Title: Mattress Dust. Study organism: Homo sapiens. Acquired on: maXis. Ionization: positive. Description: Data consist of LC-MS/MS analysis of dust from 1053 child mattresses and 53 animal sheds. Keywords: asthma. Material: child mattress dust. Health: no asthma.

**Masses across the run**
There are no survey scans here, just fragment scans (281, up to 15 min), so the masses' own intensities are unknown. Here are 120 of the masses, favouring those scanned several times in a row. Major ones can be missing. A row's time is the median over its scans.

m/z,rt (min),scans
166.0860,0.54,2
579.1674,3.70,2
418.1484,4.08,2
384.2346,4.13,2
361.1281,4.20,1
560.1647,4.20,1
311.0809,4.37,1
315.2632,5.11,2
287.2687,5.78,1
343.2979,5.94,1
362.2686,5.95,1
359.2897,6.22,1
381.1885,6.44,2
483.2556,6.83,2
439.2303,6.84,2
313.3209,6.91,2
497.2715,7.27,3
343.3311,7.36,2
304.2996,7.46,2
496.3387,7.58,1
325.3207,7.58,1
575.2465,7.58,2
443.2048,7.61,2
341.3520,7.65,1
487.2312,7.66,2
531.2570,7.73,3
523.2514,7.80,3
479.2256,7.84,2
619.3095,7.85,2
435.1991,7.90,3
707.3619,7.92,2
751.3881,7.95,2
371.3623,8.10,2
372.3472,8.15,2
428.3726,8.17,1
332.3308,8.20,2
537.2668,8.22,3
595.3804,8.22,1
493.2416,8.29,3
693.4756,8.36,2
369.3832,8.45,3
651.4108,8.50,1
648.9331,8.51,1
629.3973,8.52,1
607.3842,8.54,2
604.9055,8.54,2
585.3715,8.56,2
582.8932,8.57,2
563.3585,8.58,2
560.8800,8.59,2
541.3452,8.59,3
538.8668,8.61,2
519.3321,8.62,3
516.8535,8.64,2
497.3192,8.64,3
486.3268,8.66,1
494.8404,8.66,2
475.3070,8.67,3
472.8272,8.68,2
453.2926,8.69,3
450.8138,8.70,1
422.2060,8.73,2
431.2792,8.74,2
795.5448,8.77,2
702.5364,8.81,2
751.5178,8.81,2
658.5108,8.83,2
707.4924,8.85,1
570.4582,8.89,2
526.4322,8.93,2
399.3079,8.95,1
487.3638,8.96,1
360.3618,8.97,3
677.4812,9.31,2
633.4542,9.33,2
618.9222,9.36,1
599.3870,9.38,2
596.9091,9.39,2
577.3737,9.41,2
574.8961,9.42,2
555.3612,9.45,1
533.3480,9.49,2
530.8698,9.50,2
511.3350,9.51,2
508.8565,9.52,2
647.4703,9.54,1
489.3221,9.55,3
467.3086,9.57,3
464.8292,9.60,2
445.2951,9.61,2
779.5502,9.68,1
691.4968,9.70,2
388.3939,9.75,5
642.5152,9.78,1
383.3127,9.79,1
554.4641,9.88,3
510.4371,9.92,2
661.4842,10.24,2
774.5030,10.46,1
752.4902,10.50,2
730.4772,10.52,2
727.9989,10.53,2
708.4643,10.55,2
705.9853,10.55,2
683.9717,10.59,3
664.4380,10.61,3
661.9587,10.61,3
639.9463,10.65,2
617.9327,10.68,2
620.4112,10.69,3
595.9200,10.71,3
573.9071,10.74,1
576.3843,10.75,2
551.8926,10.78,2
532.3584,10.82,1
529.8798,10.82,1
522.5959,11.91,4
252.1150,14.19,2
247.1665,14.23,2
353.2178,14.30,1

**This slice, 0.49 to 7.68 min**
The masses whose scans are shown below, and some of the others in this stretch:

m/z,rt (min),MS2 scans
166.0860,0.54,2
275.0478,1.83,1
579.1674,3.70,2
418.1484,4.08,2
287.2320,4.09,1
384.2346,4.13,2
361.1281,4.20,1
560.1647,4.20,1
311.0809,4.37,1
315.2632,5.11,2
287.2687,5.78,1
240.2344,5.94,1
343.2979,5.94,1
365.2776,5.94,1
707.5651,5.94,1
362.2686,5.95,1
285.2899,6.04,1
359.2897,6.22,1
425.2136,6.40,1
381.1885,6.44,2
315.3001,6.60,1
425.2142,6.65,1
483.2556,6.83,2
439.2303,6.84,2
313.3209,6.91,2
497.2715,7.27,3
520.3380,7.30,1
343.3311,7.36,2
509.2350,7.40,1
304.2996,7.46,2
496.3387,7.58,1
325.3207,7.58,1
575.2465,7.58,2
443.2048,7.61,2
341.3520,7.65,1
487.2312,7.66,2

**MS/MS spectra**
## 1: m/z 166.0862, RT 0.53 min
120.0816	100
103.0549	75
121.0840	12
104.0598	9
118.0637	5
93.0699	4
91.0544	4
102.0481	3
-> [M+H]+, C9H11NO2, NC(Cc1ccccc1)C(=O)O, Phenylalanine [level 2].
Assigned peaks: 91.0544 C7H7+ benzyl/tropylium | 93.0699 C7H9+ (piece *Cc1ccccc1) | 103.0549 C8H7+ loss of CH5NO2 | 118.0637 C8H8N+ loss of CH4O2 | 120.0816 C8H10N+ phenylalanine immonium

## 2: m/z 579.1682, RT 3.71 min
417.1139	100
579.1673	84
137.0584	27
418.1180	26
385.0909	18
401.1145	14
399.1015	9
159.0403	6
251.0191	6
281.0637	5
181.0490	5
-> C25H32NaO14+; most likely C25H32O14 as [M+Na]+. No structure assigned.
Assigned peaks: 159.0403 C8H8NaO2+ | 251.0191 C11H7O7+ | 399.1015 C19H20NaO8+ | 417.1139 C19H22NaO9+ | 579.1673 C25H32NaO14+ precursor
Candidates for C25H32O14 [M+Na]+, with the chance of each: CC=C1C(OC2OC(CO)C(O)C(O)C2O)OC=C(C(=O)OC)C1CC(=O)OCC(O)c1ccc(O)c(O)c1, p=9% | 10-Hydroxyoleuropein, COC(=O)C1=COC(OC2OC(CO)C(O)C(O)C2O)C(=CCO)C1CC(=O)OCCc1ccc(O)c(O)c1, p=9% | none of these, p=82%

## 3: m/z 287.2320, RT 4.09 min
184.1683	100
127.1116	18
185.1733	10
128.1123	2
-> Likely carboxymethyl-dimethyl-[3-(octanoylamino)propyl]azanium, CCCCCCCC(=O)NCCC[N+](C)(C)CC(=O)[O-] (C15H30N2O3, [M+H]+).
Assigned peaks: 127.1116 C8H15O+ (piece *C(=O)CCCCCCC) | 184.1683 C11H22NO+ (piece *CCCNC(=O)CCCCCCC)
Candidates for C15H30N2O3 [M+H]+, with the chance of each: carboxymethyl-dimethyl-[3-(octanoylamino)propyl]azanium, CCCCCCCC(=O)NCCC[N+](C)(C)CC(=O)[O-], p=82% | none of these, p=18%

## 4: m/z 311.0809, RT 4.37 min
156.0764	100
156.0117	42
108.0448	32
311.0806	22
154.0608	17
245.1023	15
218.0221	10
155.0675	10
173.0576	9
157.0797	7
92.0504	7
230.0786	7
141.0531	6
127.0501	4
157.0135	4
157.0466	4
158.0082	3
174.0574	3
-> Likely Sulfadimethoxine, COc1cc(NS(=O)(=O)c2ccc(N)cc2)nc(OC)n1 (C12H14N4O4S, [M+H]+). Class: Benzene and substituted derivatives.
Assigned peaks: 92.0504 C6H6N+ (piece *c1ccc(N)cc1) | 108.0448 C6H6NO+ | 154.0608 C6H8N3O2+ (piece *Nc1cc(OC)nc(OC)n1) | 156.0117 C6H6NO2S+ (piece *S(=O)(=O)c1ccc(N)cc1) | 156.0764 C6H10N3O2+ (piece *Nc1cc(OC)nc(OC)n1) | 218.0221 C6H8N3O4S+ (piece *S(=O)(=O)Nc1cc(OC)nc(OC)n1) | 245.1023 C12H13N4O2+ loss of H2O2S | 311.0806 C12H15N4O4S+ precursor
Candidates for C12H14N4O4S [M+H]+, with the chance of each: Sulfadimethoxine, COc1cc(NS(=O)(=O)c2ccc(N)cc2)nc(OC)n1, p=79% | sulphamoprine, COc1cc(OC)nc(NS(=O)(=O)c2ccc(N)cc2)n1, p=9% | Sulfadoxine, COc1ncnc(NS(=O)(=O)c2ccc(N)cc2)c1OC, p=5% | none of these, p=7%

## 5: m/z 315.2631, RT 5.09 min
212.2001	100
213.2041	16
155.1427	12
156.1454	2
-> Tentatively 2-[3-(decanoylamino)propyl-dimethylazaniumyl]acetate, CCCCCCCCCC(=O)NCCC[N+](C)(C)CC(=O)[O-] (C17H34N2O3, [M+H]+).
Assigned peaks: 155.1427 C10H19O+ | 212.2001 C13H26NO+
Candidates for C17H34N2O3 [M+H]+, with the chance of each: 2-[3-(decanoylamino)propyl-dimethylazaniumyl]acetate, CCCCCCCCCC(=O)NCCC[N+](C)(C)CC(=O)[O-], p=54% | none of these, p=46%

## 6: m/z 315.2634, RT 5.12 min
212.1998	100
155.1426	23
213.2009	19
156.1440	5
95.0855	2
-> Tentatively 2-[3-(decanoylamino)propyl-dimethylazaniumyl]acetate, CCCCCCCCCC(=O)NCCC[N+](C)(C)CC(=O)[O-] (C17H34N2O3, [M+H]+).
Assigned peaks: 155.1426 C10H19O+ | 212.1998 C13H26NO+
Candidates for C17H34N2O3 [M+H]+, with the chance of each: 2-[3-(decanoylamino)propyl-dimethylazaniumyl]acetate, CCCCCCCCCC(=O)NCCC[N+](C)(C)CC(=O)[O-], p=54% | none of these, p=46%

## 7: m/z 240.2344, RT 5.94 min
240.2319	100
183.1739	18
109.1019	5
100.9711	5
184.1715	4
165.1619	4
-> C15H30NO+; most likely C15H29NO as [M+H]+. No structure assigned.
Assigned peaks: 109.1019 C8H13+ | 165.1619 C12H21+ loss of C3H9NO | 183.1739 C12H23O+ loss of C3H7N | 184.1715 C11H22NO+ loss of C4H8 | 240.2319 C15H30NO+ precursor

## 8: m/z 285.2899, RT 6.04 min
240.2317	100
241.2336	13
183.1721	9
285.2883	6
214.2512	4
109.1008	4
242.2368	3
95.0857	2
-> [M+H]+ of C17H36N2O; probably N-[3-(Dimethylamino)propyl]dodecanamide, CCCCCCCCCCCC(=O)NCCCN(C)C or a near isomer.
Assigned peaks: 109.1008 C8H13+ | 183.1721 C12H23O+ | 214.2512 C14H32N+ loss of C3H5NO | 240.2317 C15H30NO+ loss of C2H7N | 285.2883 C17H37N2O+ precursor

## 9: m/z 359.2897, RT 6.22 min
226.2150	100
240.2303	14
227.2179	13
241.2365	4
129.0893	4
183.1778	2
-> C19H39N2O4+; most likely C19H38N2O4 as [M+H]+. No structure assigned.
Assigned peaks: 226.2150 C14H28NO+ | 240.2303 C15H30NO+
Candidates for C19H38N2O4 [M+H]+, with the chance of each: CCCCCCCCCCCC(=O)NCCN(CCO)C(C)C(=O)O, p=14% | CCCCCCCCCCCC(=O)NCCN(CCO)CCC(=O)O, p=11% | none of these, p=75%

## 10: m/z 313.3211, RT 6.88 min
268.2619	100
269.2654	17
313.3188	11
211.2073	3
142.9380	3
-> [M+H]+ of C19H40N2O; probably N-[3-(dimethylamino)propyl]tetradecanamide, CCCCCCCCCCCCCC(=O)NCCCN(C)C or a near isomer. Class: Fatty Acyls.
Assigned peaks: 268.2619 C17H34NO+ loss of C2H7N | 313.3188 C19H41N2O+ precursor

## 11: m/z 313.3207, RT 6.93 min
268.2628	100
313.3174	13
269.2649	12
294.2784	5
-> C19H41N2O+; most likely C19H40N2O as [M+H]+. No structure assigned.
Assigned peaks: 268.2628 C17H34NO+ loss of C2H7N
Candidates for C19H40N2O [M+H]+, with the chance of each: N-[3-(dimethylamino)propyl]tetradecanamide, CCCCCCCCCCCCCC(=O)NCCCN(C)C, p=42% | N-[2-(dimethylamino)ethyl]pentadecanamide, CCCCCCCCCCCCCCC(=O)NCCN(C)C, p=15% | N-[2-(dimethylamino)ethyl]-N-methyltetradecanamide, CCCCCCCCCCCCCC(=O)N(C)CCN(C)C, p=4% | N-[3-(dimethylamino)propyl]-2-hexyloctanamide, CCCCCCC(CCCCCC)C(=O)NCCCN(C)C, p=4% | none of these, p=35%

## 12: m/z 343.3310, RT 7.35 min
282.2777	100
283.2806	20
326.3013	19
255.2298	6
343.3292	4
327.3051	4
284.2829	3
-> C20H43N2O2+; most likely C20H42N2O2 as [M+H]+. No structure assigned.
Assigned peaks: 255.2298 C16H31O2+ loss of C4H12N2 | 282.2777 C18H36NO+ loss of C2H7NO | 326.3013 C20H40NO2+ loss of NH3 | 343.3292 C20H43N2O2+ precursor

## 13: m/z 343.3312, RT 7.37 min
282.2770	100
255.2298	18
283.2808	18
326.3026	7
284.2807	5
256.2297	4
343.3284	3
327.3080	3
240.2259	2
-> C20H43N2O2+; most likely C20H42N2O2 as [M+H]+. No structure assigned.
Assigned peaks: 255.2298 C16H31O2+ loss of C4H12N2 | 256.2297 C15H30NO2+ loss of C5H13N | 282.2770 C18H36NO+ loss of C2H7NO | 326.3026 C20H40NO2+ loss of NH3 | 343.3284 C20H43N2O2+ precursor

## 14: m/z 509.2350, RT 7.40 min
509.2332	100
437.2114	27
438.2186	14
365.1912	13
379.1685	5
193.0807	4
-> Ion formula probably C32H31N2O4+. What was isolated is the M+2 isotope of that ion.

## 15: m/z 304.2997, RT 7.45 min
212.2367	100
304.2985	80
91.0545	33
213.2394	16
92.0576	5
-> [M]+ of C21H38N: Benzododecinium, CCCCCCCCCCCC[N+](C)(C)Cc1ccccc1, or an isomer much like it.
Assigned peaks: 91.0545 C7H7+ | 212.2367 C14H30N+ loss of C7H8 | 304.2985 C21H38N+ precursor

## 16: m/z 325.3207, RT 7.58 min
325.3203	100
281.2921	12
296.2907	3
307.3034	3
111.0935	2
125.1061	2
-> Composition C20H41N2O+; not identified further. This scan alone may not settle the call.
Assigned peaks: 111.0935 C6H11N2+ | 125.1061 C7H13N2+ | 281.2921 C18H37N2+ loss of C2H4O | 325.3203 C20H41N2O+ precursor
Candidates, with the chance of each: 1-(2-pentadecyl-2,4-dihydroimidazol-3-yl)ethanol, CCCCCCCCCCCCCCCC1N=CCN1C(C)O as [M+H]+, p=16% | 2-(2-pentadecyl-4,5-dihydroimidazol-1-yl)ethanol, CCCCCCCCCCCCCCCC1=NCCN1CCO as [M+H]+, p=7% | CCCCCCCCCCCCCCC1=NCC[N+]1(C)CCO as [M]+, p=6% | none of these, p=71%

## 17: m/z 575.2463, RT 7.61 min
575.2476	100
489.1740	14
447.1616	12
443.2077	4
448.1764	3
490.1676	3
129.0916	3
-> Losses from the precursor: C5H8O4 to 443.2077. Candidate ion formulas, none certain: C30H39O11+ 0.22. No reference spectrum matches.

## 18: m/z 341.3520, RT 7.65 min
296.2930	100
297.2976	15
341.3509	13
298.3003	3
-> [M+H]+ of C21H44N2O; probably N-[3-(dimethylamino)propyl]hexadecanamide, CCCCCCCCCCCCCCCC(=O)NCCCN(C)C or a near isomer.
Assigned peaks: 296.2930 C19H38NO+ loss of C2H7N | 341.3509 C21H45N2O+ precursor

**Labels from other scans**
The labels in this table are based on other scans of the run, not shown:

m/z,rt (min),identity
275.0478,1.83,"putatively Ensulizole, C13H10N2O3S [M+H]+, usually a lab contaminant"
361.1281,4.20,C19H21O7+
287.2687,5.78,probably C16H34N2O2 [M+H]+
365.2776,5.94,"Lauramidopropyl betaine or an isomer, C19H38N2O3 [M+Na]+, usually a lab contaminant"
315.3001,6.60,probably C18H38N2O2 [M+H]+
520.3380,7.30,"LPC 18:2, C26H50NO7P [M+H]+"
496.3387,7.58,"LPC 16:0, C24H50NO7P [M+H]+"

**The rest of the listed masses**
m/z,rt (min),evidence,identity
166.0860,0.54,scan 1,"putatively Phenylalanine, C9H11NO2 [M+H]+"
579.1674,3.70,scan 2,probably C25H32O14 [M+Na]+
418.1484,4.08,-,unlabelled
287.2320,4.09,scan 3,"likely carboxymethyl-dimethyl-[3-(octanoylamino)propyl]azanium, C15H30N2O3 [M+H]+, usually a lab contaminant"
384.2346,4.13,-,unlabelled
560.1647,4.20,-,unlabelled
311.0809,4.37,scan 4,"likely Sulfadimethoxine, C12H14N4O4S [M+H]+, often an added standard"
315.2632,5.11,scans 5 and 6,"tentatively 2-[3-(decanoylamino)propyl-dimethylazaniumyl]acetate, C17H34N2O3 [M+H]+, usually a lab contaminant"
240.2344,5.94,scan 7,probably C15H29NO [M+H]+
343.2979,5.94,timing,"probably [M+H]+ of the molecule that gives 365.2776 (Lauramidopropyl betaine or an isomer), usually a lab contaminant"
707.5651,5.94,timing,"probably [2M+Na]+ of the molecule that gives 365.2776 (Lauramidopropyl betaine or an isomer), usually a lab contaminant"
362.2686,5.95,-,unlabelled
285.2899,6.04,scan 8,"likely N-[3-(Dimethylamino)propyl]dodecanamide or an isomer, C17H36N2O [M+H]+, usually a lab contaminant"
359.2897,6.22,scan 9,probably C19H38N2O4 [M+H]+
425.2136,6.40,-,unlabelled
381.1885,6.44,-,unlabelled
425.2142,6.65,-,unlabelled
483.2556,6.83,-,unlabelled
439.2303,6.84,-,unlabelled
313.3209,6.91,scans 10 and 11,"likely N-[3-(dimethylamino)propyl]tetradecanamide or an isomer, C19H40N2O [M+H]+, usually a lab contaminant"
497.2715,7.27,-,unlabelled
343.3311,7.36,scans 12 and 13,probably C20H42N2O2 [M+H]+
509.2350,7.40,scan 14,perhaps an isotope peak of C32H31N2O4+
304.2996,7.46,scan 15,"Benzododecinium or an isomer, C21H38N [M]+, usually a lab contaminant"
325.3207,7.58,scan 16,probably C20H41N2O+
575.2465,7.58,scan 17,unlabelled
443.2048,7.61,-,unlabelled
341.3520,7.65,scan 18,"likely N-[3-(dimethylamino)propyl]hexadecanamide or an isomer, C21H44N2O [M+H]+, usually a lab contaminant"
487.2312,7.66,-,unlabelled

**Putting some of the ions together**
- At 5.94 min, 3 masses probably come from one molecule, Lauramidopropyl betaine or an isomer (C19H38N2O3), usually a lab contaminant: 365.2776 [M+Na]+, 343.2979 [M+H]+ and 707.5651 [2M+Na]+.